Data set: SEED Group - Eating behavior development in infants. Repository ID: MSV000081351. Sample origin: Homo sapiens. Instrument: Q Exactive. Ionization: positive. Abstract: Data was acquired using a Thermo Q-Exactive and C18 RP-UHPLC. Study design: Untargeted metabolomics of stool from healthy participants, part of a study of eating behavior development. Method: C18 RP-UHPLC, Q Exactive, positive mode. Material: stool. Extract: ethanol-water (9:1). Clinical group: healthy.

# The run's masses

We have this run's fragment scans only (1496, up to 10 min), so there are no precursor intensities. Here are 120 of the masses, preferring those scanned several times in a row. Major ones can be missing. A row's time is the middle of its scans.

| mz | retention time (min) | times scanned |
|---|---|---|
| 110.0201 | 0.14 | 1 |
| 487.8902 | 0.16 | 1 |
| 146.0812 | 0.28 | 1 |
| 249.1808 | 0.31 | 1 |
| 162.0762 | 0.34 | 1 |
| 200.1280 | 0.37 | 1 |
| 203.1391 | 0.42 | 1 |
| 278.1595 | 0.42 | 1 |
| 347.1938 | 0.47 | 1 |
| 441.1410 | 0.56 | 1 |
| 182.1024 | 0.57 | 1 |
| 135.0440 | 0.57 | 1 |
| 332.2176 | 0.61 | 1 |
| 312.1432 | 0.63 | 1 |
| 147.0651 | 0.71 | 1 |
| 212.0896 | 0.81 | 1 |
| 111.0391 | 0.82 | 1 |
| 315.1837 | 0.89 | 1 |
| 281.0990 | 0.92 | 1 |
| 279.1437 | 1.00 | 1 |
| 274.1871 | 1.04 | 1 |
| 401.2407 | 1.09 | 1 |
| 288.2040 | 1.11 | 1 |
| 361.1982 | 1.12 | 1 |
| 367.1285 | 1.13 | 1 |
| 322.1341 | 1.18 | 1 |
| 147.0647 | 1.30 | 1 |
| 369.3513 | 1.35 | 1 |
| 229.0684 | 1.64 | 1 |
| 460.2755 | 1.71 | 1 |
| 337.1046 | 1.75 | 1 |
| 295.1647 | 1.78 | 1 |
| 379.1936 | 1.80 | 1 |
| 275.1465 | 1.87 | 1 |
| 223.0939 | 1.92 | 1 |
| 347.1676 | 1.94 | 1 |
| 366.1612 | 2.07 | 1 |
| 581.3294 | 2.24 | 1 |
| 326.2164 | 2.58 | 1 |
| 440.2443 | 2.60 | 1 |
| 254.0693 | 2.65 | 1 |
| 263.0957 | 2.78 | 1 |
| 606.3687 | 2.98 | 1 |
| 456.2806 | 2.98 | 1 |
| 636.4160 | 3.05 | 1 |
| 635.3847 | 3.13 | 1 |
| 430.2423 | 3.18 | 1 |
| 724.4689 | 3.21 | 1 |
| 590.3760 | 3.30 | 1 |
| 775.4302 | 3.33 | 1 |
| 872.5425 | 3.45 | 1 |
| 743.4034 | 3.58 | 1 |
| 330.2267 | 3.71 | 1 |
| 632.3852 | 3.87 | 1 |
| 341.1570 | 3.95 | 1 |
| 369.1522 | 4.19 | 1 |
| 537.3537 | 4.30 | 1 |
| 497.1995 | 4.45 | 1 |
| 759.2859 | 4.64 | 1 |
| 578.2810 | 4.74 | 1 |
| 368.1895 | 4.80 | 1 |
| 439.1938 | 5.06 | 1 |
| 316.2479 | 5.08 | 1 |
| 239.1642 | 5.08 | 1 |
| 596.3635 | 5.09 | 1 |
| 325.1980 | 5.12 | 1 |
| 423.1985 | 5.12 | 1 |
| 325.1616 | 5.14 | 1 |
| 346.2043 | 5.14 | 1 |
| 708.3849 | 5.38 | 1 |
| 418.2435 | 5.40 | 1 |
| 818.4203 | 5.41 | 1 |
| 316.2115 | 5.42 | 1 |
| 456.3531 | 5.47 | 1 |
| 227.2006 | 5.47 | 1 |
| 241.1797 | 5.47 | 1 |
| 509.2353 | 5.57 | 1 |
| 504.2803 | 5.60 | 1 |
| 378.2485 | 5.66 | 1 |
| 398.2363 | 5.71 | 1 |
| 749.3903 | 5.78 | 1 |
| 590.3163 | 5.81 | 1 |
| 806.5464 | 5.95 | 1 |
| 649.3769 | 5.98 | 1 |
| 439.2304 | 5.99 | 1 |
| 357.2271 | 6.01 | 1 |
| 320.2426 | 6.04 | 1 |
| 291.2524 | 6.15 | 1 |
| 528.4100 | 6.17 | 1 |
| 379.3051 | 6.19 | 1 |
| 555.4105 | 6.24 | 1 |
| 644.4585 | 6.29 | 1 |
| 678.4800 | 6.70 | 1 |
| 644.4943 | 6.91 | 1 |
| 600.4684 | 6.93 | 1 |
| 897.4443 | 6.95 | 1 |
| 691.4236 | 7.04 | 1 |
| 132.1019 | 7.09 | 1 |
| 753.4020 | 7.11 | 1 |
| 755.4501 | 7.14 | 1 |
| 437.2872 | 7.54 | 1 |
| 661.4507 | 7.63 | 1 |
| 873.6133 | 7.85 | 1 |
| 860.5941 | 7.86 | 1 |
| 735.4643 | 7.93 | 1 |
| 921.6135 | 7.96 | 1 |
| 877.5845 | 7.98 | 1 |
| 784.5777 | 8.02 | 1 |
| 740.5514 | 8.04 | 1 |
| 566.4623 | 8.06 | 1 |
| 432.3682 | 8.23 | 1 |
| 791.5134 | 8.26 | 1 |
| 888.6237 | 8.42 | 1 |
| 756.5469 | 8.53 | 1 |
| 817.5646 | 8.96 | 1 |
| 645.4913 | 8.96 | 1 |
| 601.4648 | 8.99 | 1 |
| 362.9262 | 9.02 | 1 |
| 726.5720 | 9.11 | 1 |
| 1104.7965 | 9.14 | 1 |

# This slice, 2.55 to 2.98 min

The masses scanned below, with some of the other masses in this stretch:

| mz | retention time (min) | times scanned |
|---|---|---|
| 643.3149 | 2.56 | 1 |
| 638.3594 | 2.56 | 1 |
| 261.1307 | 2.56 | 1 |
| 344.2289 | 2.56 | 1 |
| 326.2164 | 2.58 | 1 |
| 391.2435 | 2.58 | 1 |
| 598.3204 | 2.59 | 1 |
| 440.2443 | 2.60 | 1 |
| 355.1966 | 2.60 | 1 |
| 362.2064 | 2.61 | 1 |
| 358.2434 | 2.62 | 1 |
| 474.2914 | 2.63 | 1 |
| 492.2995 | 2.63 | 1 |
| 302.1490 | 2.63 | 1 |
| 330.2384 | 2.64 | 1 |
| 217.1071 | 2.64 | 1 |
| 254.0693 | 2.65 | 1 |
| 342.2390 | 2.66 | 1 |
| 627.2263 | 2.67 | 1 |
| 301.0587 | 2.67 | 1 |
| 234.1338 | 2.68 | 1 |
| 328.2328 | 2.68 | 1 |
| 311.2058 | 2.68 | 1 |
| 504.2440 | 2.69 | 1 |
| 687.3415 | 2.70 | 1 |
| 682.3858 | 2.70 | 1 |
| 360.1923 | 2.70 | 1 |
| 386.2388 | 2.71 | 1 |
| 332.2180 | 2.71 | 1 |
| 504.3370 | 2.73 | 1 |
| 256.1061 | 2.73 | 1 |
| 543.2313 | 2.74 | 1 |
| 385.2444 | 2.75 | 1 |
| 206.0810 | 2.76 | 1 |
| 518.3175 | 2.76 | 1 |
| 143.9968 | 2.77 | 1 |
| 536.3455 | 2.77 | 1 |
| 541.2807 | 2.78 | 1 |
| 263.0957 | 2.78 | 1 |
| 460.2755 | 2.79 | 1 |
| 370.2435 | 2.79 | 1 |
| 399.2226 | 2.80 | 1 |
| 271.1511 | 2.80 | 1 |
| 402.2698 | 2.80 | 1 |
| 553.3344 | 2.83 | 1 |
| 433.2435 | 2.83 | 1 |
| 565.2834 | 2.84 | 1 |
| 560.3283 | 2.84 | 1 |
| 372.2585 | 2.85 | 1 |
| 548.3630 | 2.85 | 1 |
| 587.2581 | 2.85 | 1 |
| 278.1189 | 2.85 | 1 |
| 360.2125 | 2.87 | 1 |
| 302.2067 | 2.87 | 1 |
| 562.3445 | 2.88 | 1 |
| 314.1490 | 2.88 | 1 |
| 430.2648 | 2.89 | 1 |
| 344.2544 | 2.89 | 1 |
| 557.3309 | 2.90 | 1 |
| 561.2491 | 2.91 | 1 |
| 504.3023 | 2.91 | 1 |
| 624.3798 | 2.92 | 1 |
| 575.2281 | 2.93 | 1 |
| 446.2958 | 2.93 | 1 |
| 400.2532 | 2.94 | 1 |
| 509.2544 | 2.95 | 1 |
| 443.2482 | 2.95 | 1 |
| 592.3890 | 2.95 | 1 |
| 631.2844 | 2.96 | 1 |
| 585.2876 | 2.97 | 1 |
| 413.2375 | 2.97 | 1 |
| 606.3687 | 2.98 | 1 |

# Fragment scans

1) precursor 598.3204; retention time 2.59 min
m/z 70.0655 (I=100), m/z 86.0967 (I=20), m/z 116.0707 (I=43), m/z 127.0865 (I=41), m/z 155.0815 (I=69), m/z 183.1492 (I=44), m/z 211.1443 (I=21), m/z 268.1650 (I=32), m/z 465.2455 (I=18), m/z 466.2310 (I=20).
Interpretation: By mass alone: 155.0815 C7H11N2O2+, 127.0865 C6H11N2O+, 116.0707 C5H10NO2+, 86.0967 C5H12N+, 70.0655 C4H8N+. Possible markers: 86.0967 (leucine or isoleucine immonium), 70.0655 (proline immonium).

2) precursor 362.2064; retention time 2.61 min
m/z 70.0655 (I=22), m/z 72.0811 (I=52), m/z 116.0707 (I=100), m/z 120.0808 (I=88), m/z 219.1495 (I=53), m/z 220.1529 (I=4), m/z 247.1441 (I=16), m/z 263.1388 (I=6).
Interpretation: [M+H]+ of C19H27N3O4; a weak lead is Val-Phe-Pro, CC(C)C(N)C(=O)NC(Cc1ccccc1)C(=O)N1CCCC1C(=O)O or something close to it. Class: Carboxylic acids and derivatives.
Peak assignments: 70.0655: C4H8N+ | 72.0811: C4H10N+ | 116.0707: C5H10NO2+ | 120.0808: C8H10N+ | 219.1495: C13H19N2O+ | 247.1441: C14H19N2O2+ | 263.1388: C14H19N2O3+ (loss of C5H9NO)
Possible structures for C19H27N3O4 [M+H]+ (probability): Val-Phe-Pro, CC(C)C(N)C(=O)NC(Cc1ccccc1)C(=O)N1CCCC1C(=O)O: 43% | not listed: 57%

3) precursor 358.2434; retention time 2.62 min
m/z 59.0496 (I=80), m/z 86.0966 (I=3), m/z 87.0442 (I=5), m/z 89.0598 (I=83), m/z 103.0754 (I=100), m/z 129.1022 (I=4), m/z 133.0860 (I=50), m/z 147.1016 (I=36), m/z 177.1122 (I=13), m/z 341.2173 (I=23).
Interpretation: [M+NH4]+ of C15H32O8, probably COCCOCCOCCOCCOCCOCCOCCO. Class: Organooxygen compounds.
Peak assignments: 59.0496: C3H7O+ | 87.0442: C4H7O2+ | 89.0598: C4H9O2+ | 103.0754: C5H11O2+ from *CCOCCOC | 147.1016: C7H15O3+ from *CCOCCOCCOC | 177.1122: C8H17O4+ | 341.2173: C15H33O8+ (loss of NH3)
Possible structures for C15H32O8 [M+NH4]+ (probability): COCCOCCOCCOCCOCCOCCOCCO: 74% | not listed: 26%

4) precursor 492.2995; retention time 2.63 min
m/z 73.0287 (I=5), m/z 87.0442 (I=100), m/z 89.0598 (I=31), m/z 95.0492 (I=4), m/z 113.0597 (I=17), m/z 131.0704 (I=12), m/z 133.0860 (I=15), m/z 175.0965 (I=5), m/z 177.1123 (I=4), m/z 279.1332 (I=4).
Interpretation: [M+NH4]+ of C20H42O12; a weak lead is OCCOCCOCCOCCOCCOOCCOCCOCCOCCOCCO or something close to it. Class: Organooxygen compounds.
Peak assignments: 73.0287: C3H5O2+ | 87.0442: C4H7O2+ | 89.0598: C4H9O2+ | 95.0492: C6H7O+ | 113.0597: C6H9O2+ | 131.0704: C6H11O3+ | 175.0965: C8H15O4+
Possible structures for C20H42O12 [M+NH4]+ (probability): OCCOCCOCCOCCOCCOOCCOCCOCCOCCOCCO: 20% | not listed: 80%

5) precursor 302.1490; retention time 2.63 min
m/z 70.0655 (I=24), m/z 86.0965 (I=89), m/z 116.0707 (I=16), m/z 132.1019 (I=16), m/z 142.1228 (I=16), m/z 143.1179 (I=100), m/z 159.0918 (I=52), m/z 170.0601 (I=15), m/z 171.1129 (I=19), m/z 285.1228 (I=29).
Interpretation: Likely trp-pro, NC(Cc1c[nH]c2ccccc12)C(=O)N1CCCC1C(=O)O or a close isomer (C16H19N3O3, [M+H]+).
Peak assignments: 70.0655: C4H8N+ | 86.0965: C5H12N+ | 116.0707: C5H10NO2+ | 132.1019: C6H14NO2+ | 142.1228: C8H16NO+ | 143.1179: C7H15N2O+ | 159.0918: C10H11N2+ | 170.0601: C11H8NO+ | 171.1129: C8H15N2O2+ | 285.1228: C16H17N2O3+ (loss of NH3)

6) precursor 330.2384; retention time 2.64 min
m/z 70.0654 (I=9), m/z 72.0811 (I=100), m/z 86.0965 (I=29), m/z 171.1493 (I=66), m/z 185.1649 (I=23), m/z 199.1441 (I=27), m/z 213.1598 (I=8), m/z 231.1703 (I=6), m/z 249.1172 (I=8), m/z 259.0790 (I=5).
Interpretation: C16H32N3O4+; most likely C16H31N3O4 as [M+H]+. No structure assigned.
Peak assignments: 70.0654: C4H8N+ | 72.0811: C4H10N+ | 86.0965: C5H12N+ | 171.1493: C9H19N2O+ | 185.1649: C10H21N2O+ | 199.1441: C10H19N2O2+ | 213.1598: C11H21N2O2+ | 231.1703: C11H23N2O3+ (loss of C5H9NO)
Possible structures for C16H31N3O4 [M+H]+ (probability): Val-Val-Leu, CC(C)CC(NC(=O)C(NC(=O)C(N)C(C)C)C(C)C)C(=O)O: 29% | Val-Val-Ile, CCC(C)C(NC(=O)C(NC(=O)C(N)C(C)C)C(C)C)C(=O)O: 18% | not listed: 53%

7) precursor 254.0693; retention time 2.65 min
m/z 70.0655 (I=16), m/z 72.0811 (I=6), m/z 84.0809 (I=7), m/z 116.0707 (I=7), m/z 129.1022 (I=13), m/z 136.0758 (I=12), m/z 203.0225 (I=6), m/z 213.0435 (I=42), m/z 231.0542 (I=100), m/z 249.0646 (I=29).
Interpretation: Reads as metal adduct ion.

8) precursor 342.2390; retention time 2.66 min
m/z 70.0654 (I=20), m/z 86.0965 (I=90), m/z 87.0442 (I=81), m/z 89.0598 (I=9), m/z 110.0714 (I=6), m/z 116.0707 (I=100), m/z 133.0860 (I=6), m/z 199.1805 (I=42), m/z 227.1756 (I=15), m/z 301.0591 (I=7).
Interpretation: [M+H]+ of C17H31N3O4; a weak lead is Ile-Ile-Pro, CCC(C)C(N)C(=O)NC(C(=O)N1CCCC1C(=O)O)C(C)CC or something close to it.
Peak assignments: 70.0654: C4H8N+ | 86.0965: C5H12N+ | 87.0442: C4H7O2+ | 110.0714: C5H8N3+ | 116.0707: C5H10NO2+ | 199.1805: C11H23N2O+ | 227.1756: C12H23N2O2+
Possible structures for C17H31N3O4 [M+H]+ (probability): Ile-Ile-Pro, CCC(C)C(N)C(=O)NC(C(=O)N1CCCC1C(=O)O)C(C)CC: 24% | Ile-Leu-Pro, CCC(C)C(N)C(=O)NC(CC(C)C)C(=O)N1CCCC1C(=O)O: 8% | Leu-Ile-Pro, CCC(C)C(NC(=O)C(N)CC(C)C)C(=O)N1CCCC1C(=O)O: 5% | Leu-Leu-Pro, CC(C)CC(N)C(=O)NC(CC(C)C)C(=O)N1CCCC1C(=O)O: 5% | not listed: 58%

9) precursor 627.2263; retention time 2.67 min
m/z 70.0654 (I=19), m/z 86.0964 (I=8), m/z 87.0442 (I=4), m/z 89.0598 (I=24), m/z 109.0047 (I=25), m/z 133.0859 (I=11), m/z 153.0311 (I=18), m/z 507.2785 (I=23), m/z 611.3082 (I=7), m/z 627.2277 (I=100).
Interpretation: By mass alone: 89.0598 C4H9O2+, 87.0442 C4H7O2+, 86.0964 C5H12N+, 70.0654 C4H8N+. Possible markers: 89.0598 (polyethylene glycol unit), 86.0964 (leucine or isoleucine immonium), 70.0654 (proline immonium).

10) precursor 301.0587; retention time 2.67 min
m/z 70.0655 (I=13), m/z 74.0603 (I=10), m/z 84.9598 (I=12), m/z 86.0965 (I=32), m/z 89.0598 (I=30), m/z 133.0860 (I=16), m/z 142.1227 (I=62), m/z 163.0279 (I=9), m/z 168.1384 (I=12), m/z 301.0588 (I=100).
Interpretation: Reads as metal adduct ion. This scan alone may not settle the call.

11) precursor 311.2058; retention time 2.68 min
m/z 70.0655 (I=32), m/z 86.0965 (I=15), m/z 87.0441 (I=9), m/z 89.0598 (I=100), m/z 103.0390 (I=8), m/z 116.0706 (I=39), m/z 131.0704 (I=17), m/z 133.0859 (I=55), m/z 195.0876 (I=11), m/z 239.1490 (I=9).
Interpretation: By mass alone: 116.0706 C5H10NO2+, 103.0390 C4H7O3+, 89.0598 C4H9O2+, 87.0441 C4H7O2+, 86.0965 C5H12N+, 70.0655 C4H8N+. Possible markers: 89.0598 (polyethylene glycol unit), 70.0655 (proline immonium).

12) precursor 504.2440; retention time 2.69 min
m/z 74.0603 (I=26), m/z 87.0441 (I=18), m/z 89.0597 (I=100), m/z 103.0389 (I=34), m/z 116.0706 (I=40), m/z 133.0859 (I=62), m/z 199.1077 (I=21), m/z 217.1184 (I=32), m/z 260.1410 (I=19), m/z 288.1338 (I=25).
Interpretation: By mass alone: 116.0706 C5H10NO2+, 103.0389 C4H7O3+, 89.0597 C4H9O2+, 87.0441 C4H7O2+, 74.0603 C3H8NO+. Possible markers: 89.0597 (polyethylene glycol unit).

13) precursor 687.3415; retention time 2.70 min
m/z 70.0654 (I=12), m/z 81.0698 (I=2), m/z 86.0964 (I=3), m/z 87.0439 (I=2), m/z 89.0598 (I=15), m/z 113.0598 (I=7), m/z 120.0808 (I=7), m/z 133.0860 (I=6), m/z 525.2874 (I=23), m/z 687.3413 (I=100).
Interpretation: Neutral losses: C6H10O5 to 525.2874. By mass alone: 120.0808 C8H10N+, 113.0598 C6H9O2+, 89.0598 C4H9O2+, 87.0439 C4H7O2+, 86.0964 C5H12N+, 81.0698 C6H9+, 70.0654 C4H8N+. Possible markers: 120.0808 (phenylalanine immonium), 89.0598 (polyethylene glycol unit), 70.0654 (proline immonium).

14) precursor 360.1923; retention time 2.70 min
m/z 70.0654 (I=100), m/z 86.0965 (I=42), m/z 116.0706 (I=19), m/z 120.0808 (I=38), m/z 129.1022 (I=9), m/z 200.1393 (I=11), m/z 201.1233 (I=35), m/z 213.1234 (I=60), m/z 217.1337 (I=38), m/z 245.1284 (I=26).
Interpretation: Likely Phe-Pro-Pro, NC(Cc1ccccc1)C(=O)N1CCCC1C(=O)N1CCCC1C(=O)O or a close isomer (C19H25N3O4, [M+H]+).
Peak assignments: 70.0654: C4H8N+ | 86.0965: C5H12N+ | 116.0706: C5H10NO2+ | 120.0808: C8H10N+ | 129.1022: C6H13N2O+ | 200.1393: C9H18N3O2+ | 201.1233: C9H17N2O3+ | 213.1234: C10H17N2O3+ | 217.1337: C13H17N2O+ | 245.1284: C14H17N2O2+

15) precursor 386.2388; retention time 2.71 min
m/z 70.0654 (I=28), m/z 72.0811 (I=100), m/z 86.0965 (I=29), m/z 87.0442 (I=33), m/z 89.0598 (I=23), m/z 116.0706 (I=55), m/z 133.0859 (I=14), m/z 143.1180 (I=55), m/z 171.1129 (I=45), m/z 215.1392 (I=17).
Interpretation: Composition C16H36NO9+; not identified further. This scan alone may not settle the call.
Peak assignments: 87.0442: C4H7O2+ | 89.0598: C4H9O2+

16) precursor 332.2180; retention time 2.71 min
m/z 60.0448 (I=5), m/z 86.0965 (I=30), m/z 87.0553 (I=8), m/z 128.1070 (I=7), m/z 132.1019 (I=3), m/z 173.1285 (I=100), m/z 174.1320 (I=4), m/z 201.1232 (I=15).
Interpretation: C15H30N3O5+; most likely C15H29N3O5 as [M+H]+. No structure assigned.
Peak assignments: 60.0448: C2H6NO+ | 86.0965: C5H12N+ | 87.0553: C3H7N2O+ | 128.1070: C7H14NO+ | 173.1285: C8H17N2O2+ | 201.1232: C9H17N2O3+
Possible structures for C15H29N3O5 [M+H]+ (probability): Ser-Ile-Ile, CCC(C)C(NC(=O)C(NC(=O)C(N)CO)C(C)CC)C(=O)O: 16% | Ser-Ile-Leu, CCC(C)C(NC(=O)C(N)CO)C(=O)NC(CC(C)C)C(=O)O: 10% | Ser-Leu-Leu, CC(C)CC(NC(=O)C(CC(C)C)NC(=O)C(N)CO)C(=O)O: 4% | Ser-Leu-Ile, CCC(C)C(NC(=O)C(CC(C)C)NC(=O)C(N)CO)C(=O)O: 4% | not listed: 66%

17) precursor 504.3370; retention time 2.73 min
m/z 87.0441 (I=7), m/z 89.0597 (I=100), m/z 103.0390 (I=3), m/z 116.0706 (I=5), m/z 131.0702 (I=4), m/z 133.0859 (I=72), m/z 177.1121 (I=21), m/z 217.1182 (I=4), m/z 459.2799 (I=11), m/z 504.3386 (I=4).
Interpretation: [M+NH4]+ of C22H46O11; best candidate, uncertain: CCOCCOCCOCCOCCOCCOCCOCCOCCOCCOCCO. Class: Organooxygen compounds.
Peak assignments: 87.0441: C4H7O2+ | 89.0597: C4H9O2+ | 177.1121: C8H17O4+ | 459.2799: C20H43O11+ (loss of C2H7N) | 504.3386: C22H50NO11+ (precursor)
Possible structures for C22H46O11 [M+NH4]+ (probability): CCOCCOCCOCCOCCOCCOCCOCCOCCOCCOCCO: 63% | OCCOCCOCCOCCOCCCCOCCOCCOCCOCCOCCO: 3% | not listed: 34%

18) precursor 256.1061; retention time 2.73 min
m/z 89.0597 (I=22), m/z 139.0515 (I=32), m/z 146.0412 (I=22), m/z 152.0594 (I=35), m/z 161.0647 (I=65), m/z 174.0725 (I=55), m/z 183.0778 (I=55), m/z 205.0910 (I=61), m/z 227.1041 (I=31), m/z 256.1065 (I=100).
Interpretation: By mass alone: 89.0597 C4H9O2+. Possible markers: 89.0597 (polyethylene glycol unit).

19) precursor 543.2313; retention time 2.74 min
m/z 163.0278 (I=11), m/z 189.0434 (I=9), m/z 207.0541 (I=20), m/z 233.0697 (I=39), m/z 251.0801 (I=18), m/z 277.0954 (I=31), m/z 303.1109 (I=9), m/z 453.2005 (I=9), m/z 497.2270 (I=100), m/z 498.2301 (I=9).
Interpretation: Tentative composition C26H36N2NaO9+. This ion alone may not settle the call.
Peak assignments: 251.0801: C13H12N2NaO2+ | 277.0954: C15H14N2NaO2+ | 303.1109: C17H16N2NaO2+ | 497.2270: C25H34N2NaO7+ (loss of CH2O2)

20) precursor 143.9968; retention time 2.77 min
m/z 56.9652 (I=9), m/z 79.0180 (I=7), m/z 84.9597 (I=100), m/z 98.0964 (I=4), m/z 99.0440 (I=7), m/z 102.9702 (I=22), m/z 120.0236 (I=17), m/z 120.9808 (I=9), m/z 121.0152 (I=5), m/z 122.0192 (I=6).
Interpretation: Reads as inorganic or metal-containing ion.

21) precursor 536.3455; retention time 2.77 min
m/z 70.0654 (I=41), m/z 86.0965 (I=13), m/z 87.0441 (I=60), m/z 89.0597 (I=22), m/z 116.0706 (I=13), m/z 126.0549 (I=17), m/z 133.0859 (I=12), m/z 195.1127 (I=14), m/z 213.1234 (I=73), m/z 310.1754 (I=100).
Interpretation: C27H46N5O6+; most likely C27H45N5O6 as [M+H]+. No structure assigned.
Peak assignments: 70.0654: C4H8N+ | 86.0965: C5H12N+ | 87.0441: C4H7O2+ | 116.0706: C5H10NO2+ | 126.0549: C6H8NO2+ | 195.1127: C10H15N2O2+ | 213.1234: C10H17N2O3+ | 310.1754: C15H24N3O4+

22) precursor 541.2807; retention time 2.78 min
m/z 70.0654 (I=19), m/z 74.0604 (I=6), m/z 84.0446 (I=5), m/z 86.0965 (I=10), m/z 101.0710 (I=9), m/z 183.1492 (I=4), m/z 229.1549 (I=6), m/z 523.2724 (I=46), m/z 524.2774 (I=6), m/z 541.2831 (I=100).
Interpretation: By mass alone: 101.0710 C4H9N2O+, 86.0965 C5H12N+, 84.0446 C4H6NO+, 74.0604 C3H8NO+, 70.0654 C4H8N+. Possible markers: 86.0965 (leucine or isoleucine immonium), 70.0654 (proline immonium). Candidate ion formulas, none certain: C32H37N4O4+ 0.39.

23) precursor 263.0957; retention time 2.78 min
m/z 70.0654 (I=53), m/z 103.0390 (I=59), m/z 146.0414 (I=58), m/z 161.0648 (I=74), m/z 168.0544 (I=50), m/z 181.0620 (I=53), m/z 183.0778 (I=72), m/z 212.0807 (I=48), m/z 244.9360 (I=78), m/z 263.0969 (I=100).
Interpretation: By mass alone: 103.0390 C4H7O3+, 70.0654 C4H8N+. Possible markers: 70.0654 (proline immonium).

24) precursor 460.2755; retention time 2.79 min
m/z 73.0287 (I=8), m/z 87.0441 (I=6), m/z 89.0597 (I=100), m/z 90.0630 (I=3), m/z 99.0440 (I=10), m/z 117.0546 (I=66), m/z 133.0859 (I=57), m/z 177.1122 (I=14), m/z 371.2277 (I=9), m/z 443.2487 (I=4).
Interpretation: [M+NH4]+ of C19H38O11, probably COC(=O)COCCOCCOCCOCCOCCOCCOCCOCCO.
Peak assignments: 73.0287: C3H5O2+ | 87.0441: C4H7O2+ | 89.0597: C4H9O2+ from *CCOCCO | 99.0440: C5H7O2+ | 117.0546: C5H9O3+ | 177.1122: C8H17O4+ from *CCOCCOCCOCCO | 371.2277: C16H35O9+ (loss of C3H7NO2)
Possible structures for C19H38O11 [M+NH4]+ (probability): COC(=O)COCCOCCOCCOCCOCCOCCOCCOCCO: 72% | O=C(O)CCOCCOCCOCCOCCOCCOCCOCCOCCO: 5% | not listed: 23%

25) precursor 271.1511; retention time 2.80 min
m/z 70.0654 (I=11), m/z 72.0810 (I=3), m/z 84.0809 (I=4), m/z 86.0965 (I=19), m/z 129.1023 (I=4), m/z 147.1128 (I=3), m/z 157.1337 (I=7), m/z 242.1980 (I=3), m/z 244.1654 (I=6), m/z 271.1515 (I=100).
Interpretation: By mass alone: 147.1128 C6H15N2O2+, 129.1023 C6H13N2O+, 86.0965 C5H12N+, 84.0809 C5H10N+, 72.0810 C4H10N+, 70.0654 C4H8N+. Possible markers: 86.0965 (leucine or isoleucine immonium), 84.0809 (lysine or pipecolate immonium), 70.0654 (proline immonium). Candidate ion formulas, none certain: C10H19N6O3+ 0.13.

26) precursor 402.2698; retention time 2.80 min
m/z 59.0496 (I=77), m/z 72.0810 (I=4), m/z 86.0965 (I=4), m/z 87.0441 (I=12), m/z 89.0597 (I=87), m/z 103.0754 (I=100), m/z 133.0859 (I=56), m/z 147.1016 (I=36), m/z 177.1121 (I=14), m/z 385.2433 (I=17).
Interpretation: [M+NH4]+ of C17H36O9, probably COCCOCCOCCOCCOCCOCCOCCOCCO.
Peak assignments: 59.0496: C3H7O+ | 87.0441: C4H7O2+ | 89.0597: C4H9O2+ | 103.0754: C5H11O2+ from *CCOCCOC | 147.1016: C7H15O3+ from *CCOCCOCCOC | 177.1121: C8H17O4+ | 385.2433: C17H37O9+ (loss of NH3)
Possible structures for C17H36O9 [M+NH4]+ (probability): COCCOCCOCCOCCOCCOCCOCCOCCO: 75% | not listed: 25%

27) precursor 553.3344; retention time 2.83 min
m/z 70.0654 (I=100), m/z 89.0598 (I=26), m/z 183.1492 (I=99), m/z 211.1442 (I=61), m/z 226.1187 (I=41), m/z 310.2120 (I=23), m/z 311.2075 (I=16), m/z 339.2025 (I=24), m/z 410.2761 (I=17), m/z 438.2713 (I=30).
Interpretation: C26H45N6O7+; most likely C26H44N6O7 as [M+H]+. No structure assigned.
Peak assignments: 70.0654: C4H8N+ | 183.1492: C10H19N2O+ | 211.1442: C11H19N2O2+ | 226.1187: C10H16N3O3+ | 310.2120: C16H28N3O3+ | 339.2025: C16H27N4O4+ | 410.2761: C20H36N5O4+ | 438.2713: C21H36N5O5+

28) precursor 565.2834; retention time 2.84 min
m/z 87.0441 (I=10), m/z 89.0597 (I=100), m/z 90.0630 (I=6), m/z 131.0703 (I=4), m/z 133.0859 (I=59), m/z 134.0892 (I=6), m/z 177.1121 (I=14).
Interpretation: C24H46NaO13+; most likely C24H46O13 as [M+Na]+. No structure assigned. This ion alone may not settle the call.
Peak assignments: 87.0441: C4H7O2+ | 89.0597: C4H9O2+ | 177.1121: C8H17O4+

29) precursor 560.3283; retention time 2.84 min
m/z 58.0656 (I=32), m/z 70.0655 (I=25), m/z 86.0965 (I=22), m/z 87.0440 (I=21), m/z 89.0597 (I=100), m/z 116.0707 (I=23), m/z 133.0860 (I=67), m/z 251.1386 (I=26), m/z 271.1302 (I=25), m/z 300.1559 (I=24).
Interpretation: Elutes with scan 28, and the two masses fit one molecule, C24H46O13, as [M+Na]+ there and [M+NH4]+ here. The ion is then C24H50NO13+.
Peak assignments: 87.0440: C4H7O2+ | 89.0597: C4H9O2+ | 300.1559: C15H24O6+•

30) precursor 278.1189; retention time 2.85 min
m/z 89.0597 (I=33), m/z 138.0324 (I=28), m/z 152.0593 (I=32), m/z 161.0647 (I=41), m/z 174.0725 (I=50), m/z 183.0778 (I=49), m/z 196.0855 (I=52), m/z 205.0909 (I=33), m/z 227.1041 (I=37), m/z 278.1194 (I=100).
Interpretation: By mass alone: 89.0597 C4H9O2+. Possible markers: 89.0597 (polyethylene glycol unit).

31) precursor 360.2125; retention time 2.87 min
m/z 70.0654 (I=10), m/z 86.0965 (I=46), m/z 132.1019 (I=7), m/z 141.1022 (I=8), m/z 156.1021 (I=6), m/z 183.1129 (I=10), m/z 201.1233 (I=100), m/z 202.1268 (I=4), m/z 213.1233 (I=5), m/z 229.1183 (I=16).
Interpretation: C16H30N3O6+; most likely C16H29N3O6 as [M+H]+. No structure assigned.
Peak assignments: 70.0654: C4H8N+ | 86.0965: C5H12N+ | 132.1019: C6H14NO2+ | 141.1022: C7H13N2O+ | 156.1021: C8H14NO2+ | 183.1129: C9H15N2O2+ | 201.1233: C9H17N2O3+ | 213.1233: C10H17N2O3+ | 229.1183: C10H17N2O4+
Possible structures for C16H29N3O6 [M+H]+ (probability): Asp-Ile-Ile, CCC(C)C(NC(=O)C(NC(=O)C(N)CC(=O)O)C(C)CC)C(=O)O: 11% | Asp-Leu-Ile, CCC(C)C(NC(=O)C(CC(C)C)NC(=O)C(N)CC(=O)O)C(=O)O: 8% | Asp-Leu-Leu, CC(C)CC(NC(=O)C(CC(C)C)NC(=O)C(N)CC(=O)O)C(=O)O: 7% | Asp-Ile-Leu, CCC(C)C(NC(=O)C(N)CC(=O)O)C(=O)NC(CC(C)C)C(=O)O: 7% | not listed: 67%

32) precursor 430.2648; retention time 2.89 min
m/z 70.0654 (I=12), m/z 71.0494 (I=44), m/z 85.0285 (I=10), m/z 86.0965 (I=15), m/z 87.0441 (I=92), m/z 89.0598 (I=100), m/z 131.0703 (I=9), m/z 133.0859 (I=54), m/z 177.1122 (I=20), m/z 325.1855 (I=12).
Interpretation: C18H40NO10+; most likely C18H36O10 as [M+NH4]+. No structure assigned.
Peak assignments: 71.0494: C4H7O+ | 85.0285: C4H5O2+ | 87.0441: C4H7O2+ | 89.0598: C4H9O2+ | 131.0703: C6H11O3+ | 177.1122: C8H17O4+ | 325.1855: C14H29O8+
Possible structures for C18H36O10 [M+NH4]+ (probability): COC(=O)CCOCCOCCOCCOCCOCCOCCOCCO: 13% | O=CCOCCOCCOCCOCCOCCOCCOCCOCCO (in silico): 5% | not listed: 82%

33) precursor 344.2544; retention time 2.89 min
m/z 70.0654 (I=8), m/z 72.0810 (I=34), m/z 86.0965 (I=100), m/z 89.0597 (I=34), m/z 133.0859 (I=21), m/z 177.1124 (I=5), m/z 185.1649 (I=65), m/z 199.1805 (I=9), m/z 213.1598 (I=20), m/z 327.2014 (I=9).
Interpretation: C17H34N3O4+; most likely C17H33N3O4 as [M+H]+. No structure assigned.
Peak assignments: 70.0654: C4H8N+ | 72.0810: C4H10N+ | 86.0965: C5H12N+ | 185.1649: C10H21N2O+ | 199.1805: C11H23N2O+ | 213.1598: C11H21N2O2+
Possible structures for C17H33N3O4 [M+H]+ (probability): Val-Ile-Ile, CCC(C)C(NC(=O)C(NC(=O)C(N)C(C)C)C(C)CC)C(=O)O: 6% | Val-Ile-Leu, CCC(C)C(NC(=O)C(N)C(C)C)C(=O)NC(CC(C)C)C(=O)O: 4% | Val-Leu-Ile, CCC(C)C(NC(=O)C(CC(C)C)NC(=O)C(N)C(C)C)C(=O)O: 3% | not listed: 87%

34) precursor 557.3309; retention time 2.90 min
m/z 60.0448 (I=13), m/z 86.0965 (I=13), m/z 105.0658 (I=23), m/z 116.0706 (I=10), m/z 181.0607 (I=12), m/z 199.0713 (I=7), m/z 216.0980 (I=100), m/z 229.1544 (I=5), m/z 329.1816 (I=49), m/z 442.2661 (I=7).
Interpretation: By mass alone: 116.0706 C5H10NO2+, 105.0658 C3H9N2O2+, 86.0965 C5H12N+, 60.0448 C2H6NO+. Candidate ion formulas, none certain: C28H46N4NaO6+ 0.09.

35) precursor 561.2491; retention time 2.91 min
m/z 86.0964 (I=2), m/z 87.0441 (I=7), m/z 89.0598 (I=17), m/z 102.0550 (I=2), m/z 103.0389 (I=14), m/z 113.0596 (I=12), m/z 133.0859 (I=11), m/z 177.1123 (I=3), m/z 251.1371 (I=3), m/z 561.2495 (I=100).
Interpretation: Candidate ion formulas, none certain: C21H41N2O15+ 0.63. Assuming C21H41N2O15+: assigned product ions: 177.1123 C8H17O4+, 113.0596 C6H9O2+, 103.0389 C4H7O3+, 102.0550 C4H8NO2+, 89.0598 C4H9O2+, 87.0441 C4H7O2+, 86.0964 C5H12N+.

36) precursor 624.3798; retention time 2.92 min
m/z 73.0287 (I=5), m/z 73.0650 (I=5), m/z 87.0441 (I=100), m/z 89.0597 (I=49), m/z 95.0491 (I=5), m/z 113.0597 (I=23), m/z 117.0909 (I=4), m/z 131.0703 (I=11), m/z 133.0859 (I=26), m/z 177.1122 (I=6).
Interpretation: Tentative composition C26H58NO15+. This ion alone may not settle the call.
Peak assignments: 73.0287: C3H5O2+ | 73.0650: C4H9O+ | 87.0441: C4H7O2+ | 89.0597: C4H9O2+ | 95.0491: C6H7O+ | 113.0597: C6H9O2+ | 117.0909: C6H13O2+ | 131.0703: C6H11O3+ | 177.1122: C8H17O4+

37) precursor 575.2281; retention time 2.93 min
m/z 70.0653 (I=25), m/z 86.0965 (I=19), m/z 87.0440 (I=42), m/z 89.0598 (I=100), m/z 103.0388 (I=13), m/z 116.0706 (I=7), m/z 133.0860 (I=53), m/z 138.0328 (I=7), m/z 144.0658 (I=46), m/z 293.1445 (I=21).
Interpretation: By mass alone: 144.0658 C6H10NO3+, 116.0706 C5H10NO2+, 103.0388 C4H7O3+, 89.0598 C4H9O2+, 87.0440 C4H7O2+, 86.0965 C5H12N+, 70.0653 C4H8N+. Possible markers: 89.0598 (polyethylene glycol unit), 86.0965 (leucine or isoleucine immonium), 70.0653 (proline immonium).

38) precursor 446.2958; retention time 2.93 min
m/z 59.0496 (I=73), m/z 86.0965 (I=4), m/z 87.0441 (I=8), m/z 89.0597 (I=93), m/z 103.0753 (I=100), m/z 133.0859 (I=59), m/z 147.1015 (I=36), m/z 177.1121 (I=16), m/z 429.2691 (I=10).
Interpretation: [M+NH4]+ of C19H40O10, probably nonaethylene glycol monomethyl ether, COCCOCCOCCOCCOCCOCCOCCOCCOCCO.
Peak assignments: 59.0496: C3H7O+ | 87.0441: C4H7O2+ | 89.0597: C4H9O2+ | 103.0753: C5H11O2+ from *CCOCCOC | 147.1015: C7H15O3+ from *CCOCCOCCOC | 177.1121: C8H17O4+ | 429.2691: C19H41O10+ (loss of NH3)
Possible structures for C19H40O10 [M+NH4]+ (probability): nonaethylene glycol monomethyl ether, COCCOCCOCCOCCOCCOCCOCCOCCOCCO: 74% | not listed: 26%

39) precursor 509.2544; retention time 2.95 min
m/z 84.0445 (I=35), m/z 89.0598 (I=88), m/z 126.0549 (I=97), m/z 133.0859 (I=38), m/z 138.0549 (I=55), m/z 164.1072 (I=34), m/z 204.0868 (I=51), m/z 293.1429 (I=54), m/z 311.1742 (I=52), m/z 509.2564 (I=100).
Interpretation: By mass alone: 164.1072 C10H14NO+, 138.0549 C7H8NO2+, 126.0549 C6H8NO2+, 89.0598 C4H9O2+, 84.0445 C4H6NO+. Possible markers: 89.0598 (polyethylene glycol unit), 84.0445 (glutamate or glutamine fragment).

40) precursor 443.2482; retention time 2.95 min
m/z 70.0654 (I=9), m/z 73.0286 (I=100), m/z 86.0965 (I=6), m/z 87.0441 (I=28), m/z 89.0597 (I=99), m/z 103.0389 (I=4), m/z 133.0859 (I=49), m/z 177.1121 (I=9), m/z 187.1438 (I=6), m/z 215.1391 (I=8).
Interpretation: C19H39O11+; most likely C19H38O11 as [M+H]+. No structure assigned.
Peak assignments: 73.0286: C3H5O2+ | 87.0441: C4H7O2+ | 89.0597: C4H9O2+ | 103.0389: C4H7O3+ | 177.1121: C8H17O4+
Possible structures for C19H38O11 [M+H]+ (probability): O=COCCOCCOCCOCCOCCOCCOCCOCCOCCO (in silico): 17% | O=C(O)CCOCCOCCOCCOCCOCCOCCOCCOCCO: 5% | not listed: 78%

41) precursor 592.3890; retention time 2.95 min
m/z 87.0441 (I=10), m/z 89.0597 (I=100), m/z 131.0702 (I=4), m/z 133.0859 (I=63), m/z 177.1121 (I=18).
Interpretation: C26H58NO13+; most likely C26H54O13 as [M+NH4]+. No structure assigned.
Peak assignments: 87.0441: C4H7O2+ | 89.0597: C4H9O2+ | 177.1121: C8H17O4+
Possible structures for C26H54O13 [M+NH4]+ (probability): CCOCCOCCOCCOCCOCCOCCOCCOCCOCCOCCOCCOCCO: 43% | OCCOCCOCCOCCOCCOCCCCOCCOCCOCCOCCOCCOCCO: 5% | not listed: 52%

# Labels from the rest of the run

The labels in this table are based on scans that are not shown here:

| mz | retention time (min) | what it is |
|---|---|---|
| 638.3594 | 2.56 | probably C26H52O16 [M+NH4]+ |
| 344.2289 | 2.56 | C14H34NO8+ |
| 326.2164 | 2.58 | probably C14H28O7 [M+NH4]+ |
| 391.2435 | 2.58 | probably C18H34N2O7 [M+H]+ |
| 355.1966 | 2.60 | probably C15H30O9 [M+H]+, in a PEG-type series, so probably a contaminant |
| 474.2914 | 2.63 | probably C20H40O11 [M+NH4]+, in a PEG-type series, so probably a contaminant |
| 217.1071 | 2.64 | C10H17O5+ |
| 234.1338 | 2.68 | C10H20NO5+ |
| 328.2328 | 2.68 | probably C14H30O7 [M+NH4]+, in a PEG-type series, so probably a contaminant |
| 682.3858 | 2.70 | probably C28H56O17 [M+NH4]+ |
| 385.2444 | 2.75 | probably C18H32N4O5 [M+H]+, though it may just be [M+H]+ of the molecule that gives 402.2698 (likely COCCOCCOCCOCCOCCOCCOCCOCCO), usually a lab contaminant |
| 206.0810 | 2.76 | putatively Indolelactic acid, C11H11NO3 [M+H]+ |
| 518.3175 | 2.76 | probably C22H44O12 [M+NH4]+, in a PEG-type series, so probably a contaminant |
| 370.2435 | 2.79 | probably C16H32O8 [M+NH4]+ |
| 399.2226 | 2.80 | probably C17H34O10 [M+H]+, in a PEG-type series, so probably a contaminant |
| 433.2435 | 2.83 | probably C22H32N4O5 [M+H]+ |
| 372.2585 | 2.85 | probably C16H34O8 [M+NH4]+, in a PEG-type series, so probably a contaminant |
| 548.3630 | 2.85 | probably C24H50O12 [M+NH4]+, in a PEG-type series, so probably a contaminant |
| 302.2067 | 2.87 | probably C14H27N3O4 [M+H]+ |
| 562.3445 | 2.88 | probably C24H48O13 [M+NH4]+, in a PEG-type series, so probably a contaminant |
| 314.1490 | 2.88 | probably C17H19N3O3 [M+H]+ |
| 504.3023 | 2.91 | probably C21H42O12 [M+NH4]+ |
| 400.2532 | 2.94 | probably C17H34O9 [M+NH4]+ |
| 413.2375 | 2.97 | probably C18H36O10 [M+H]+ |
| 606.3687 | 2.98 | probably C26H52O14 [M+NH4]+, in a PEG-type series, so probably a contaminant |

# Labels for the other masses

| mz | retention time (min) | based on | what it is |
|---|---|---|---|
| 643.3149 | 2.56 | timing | probably [M+Na]+ of the molecule that gives 638.3594 (C26H52O16) |
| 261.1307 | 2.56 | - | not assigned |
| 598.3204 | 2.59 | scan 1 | not assigned |
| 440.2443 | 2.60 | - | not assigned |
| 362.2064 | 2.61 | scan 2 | tentatively Val-Phe-Pro or an isomer, C19H27N3O4 [M+H]+ |
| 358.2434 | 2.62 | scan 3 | likely COCCOCCOCCOCCOCCOCCOCCO, C15H32O8 [M+NH4]+, usually a lab contaminant |
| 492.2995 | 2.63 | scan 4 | tentatively OCCOCCOCCOCCOCCOOCCOCCOCCOCCOCCO or an isomer, C20H42O12 [M+NH4]+, usually a lab contaminant |
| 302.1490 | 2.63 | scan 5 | likely trp-pro or an isomer, C16H19N3O3 [M+H]+ |
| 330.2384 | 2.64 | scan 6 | probably C16H31N3O4 [M+H]+ |
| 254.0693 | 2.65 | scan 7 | probably a metal adduct ion |
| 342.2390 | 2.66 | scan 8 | tentatively Ile-Ile-Pro or an isomer, C17H31N3O4 [M+H]+ |
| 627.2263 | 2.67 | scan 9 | not assigned |
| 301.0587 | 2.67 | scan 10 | probably a metal adduct ion |
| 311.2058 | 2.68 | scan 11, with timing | probably [M+H]+ of the molecule that gives 328.2328 (C14H30O7), in a PEG-type series, so probably a contaminant |
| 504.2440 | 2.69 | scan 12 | not assigned |
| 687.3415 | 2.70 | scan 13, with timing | probably [M+Na]+ of the molecule that gives 682.3858 (C28H56O17) |
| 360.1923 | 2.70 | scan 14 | likely Phe-Pro-Pro or an isomer, C19H25N3O4 [M+H]+ |
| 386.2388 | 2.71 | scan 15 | probably C16H36NO9+, in a PEG-type series, so probably a contaminant |
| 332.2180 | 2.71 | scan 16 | probably C15H29N3O5 [M+H]+ |
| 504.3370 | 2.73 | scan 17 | tentatively CCOCCOCCOCCOCCOCCOCCOCCOCCOCCOCCO, C22H46O11 [M+NH4]+, usually a lab contaminant |
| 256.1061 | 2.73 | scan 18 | not assigned |
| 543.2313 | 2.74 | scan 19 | tentatively C26H36N2NaO9+ |
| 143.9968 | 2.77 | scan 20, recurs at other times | probably an inorganic or metal-containing ion (perhaps background, or a peak's tail) |
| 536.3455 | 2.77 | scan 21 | probably C27H45N5O6 [M+H]+ |
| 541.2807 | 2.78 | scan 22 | not assigned |
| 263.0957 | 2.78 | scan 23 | not assigned |
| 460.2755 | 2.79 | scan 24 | likely COC(=O)COCCOCCOCCOCCOCCOCCOCCOCCO, C19H38O11 [M+NH4]+, usually a lab contaminant |
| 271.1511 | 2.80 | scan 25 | not assigned |
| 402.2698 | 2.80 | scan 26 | likely COCCOCCOCCOCCOCCOCCOCCOCCO, C17H36O9 [M+NH4]+, usually a lab contaminant |
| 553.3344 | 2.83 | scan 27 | probably C26H44N6O7 [M+H]+ |
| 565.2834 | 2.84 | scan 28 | probably C24H46O13 [M+Na]+ |
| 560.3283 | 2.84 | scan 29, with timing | probably [M+NH4]+ of the molecule that gives 565.2834 (C24H46O13) |
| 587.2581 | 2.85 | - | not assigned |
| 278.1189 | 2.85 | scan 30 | not assigned |
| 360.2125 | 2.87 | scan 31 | probably C16H29N3O6 [M+H]+ |
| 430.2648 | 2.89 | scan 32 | probably C18H36O10 [M+NH4]+, in a PEG-type series, so probably a contaminant |
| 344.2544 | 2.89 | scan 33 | probably C17H33N3O4 [M+H]+ |
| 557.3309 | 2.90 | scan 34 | not assigned |
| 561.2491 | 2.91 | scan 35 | not assigned |
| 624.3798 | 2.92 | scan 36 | tentatively C26H58NO15+ |
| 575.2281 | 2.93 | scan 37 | not assigned |
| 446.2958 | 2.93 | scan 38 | likely nonaethylene glycol monomethyl ether, C19H40O10 [M+NH4]+, usually a lab contaminant |
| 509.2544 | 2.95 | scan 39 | not assigned |
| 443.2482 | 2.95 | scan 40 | probably C19H38O11 [M+H]+, in a PEG-type series, so probably a contaminant |
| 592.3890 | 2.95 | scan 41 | probably C26H54O13 [M+NH4]+, in a PEG-type series, so probably a contaminant |
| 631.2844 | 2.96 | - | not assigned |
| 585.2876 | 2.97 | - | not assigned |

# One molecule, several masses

- At 2.56 min, 2 masses probably come from one molecule, C26H52O16: 638.3594 [M+NH4]+ and 643.3149 [M+Na]+.
- At 2.68 min, 2 masses probably come from one molecule, C14H30O7, in a PEG-type series, so probably a contaminant: 328.2328 [M+NH4]+ and 311.2058 [M+H]+.
- At 2.70 min, 2 masses probably come from one molecule, C28H56O17: 682.3858 [M+NH4]+ and 687.3415 [M+Na]+.
- At 2.84 min, 2 masses probably come from one molecule, C24H46O13: 565.2834 [M+Na]+ and 560.3283 [M+NH4]+.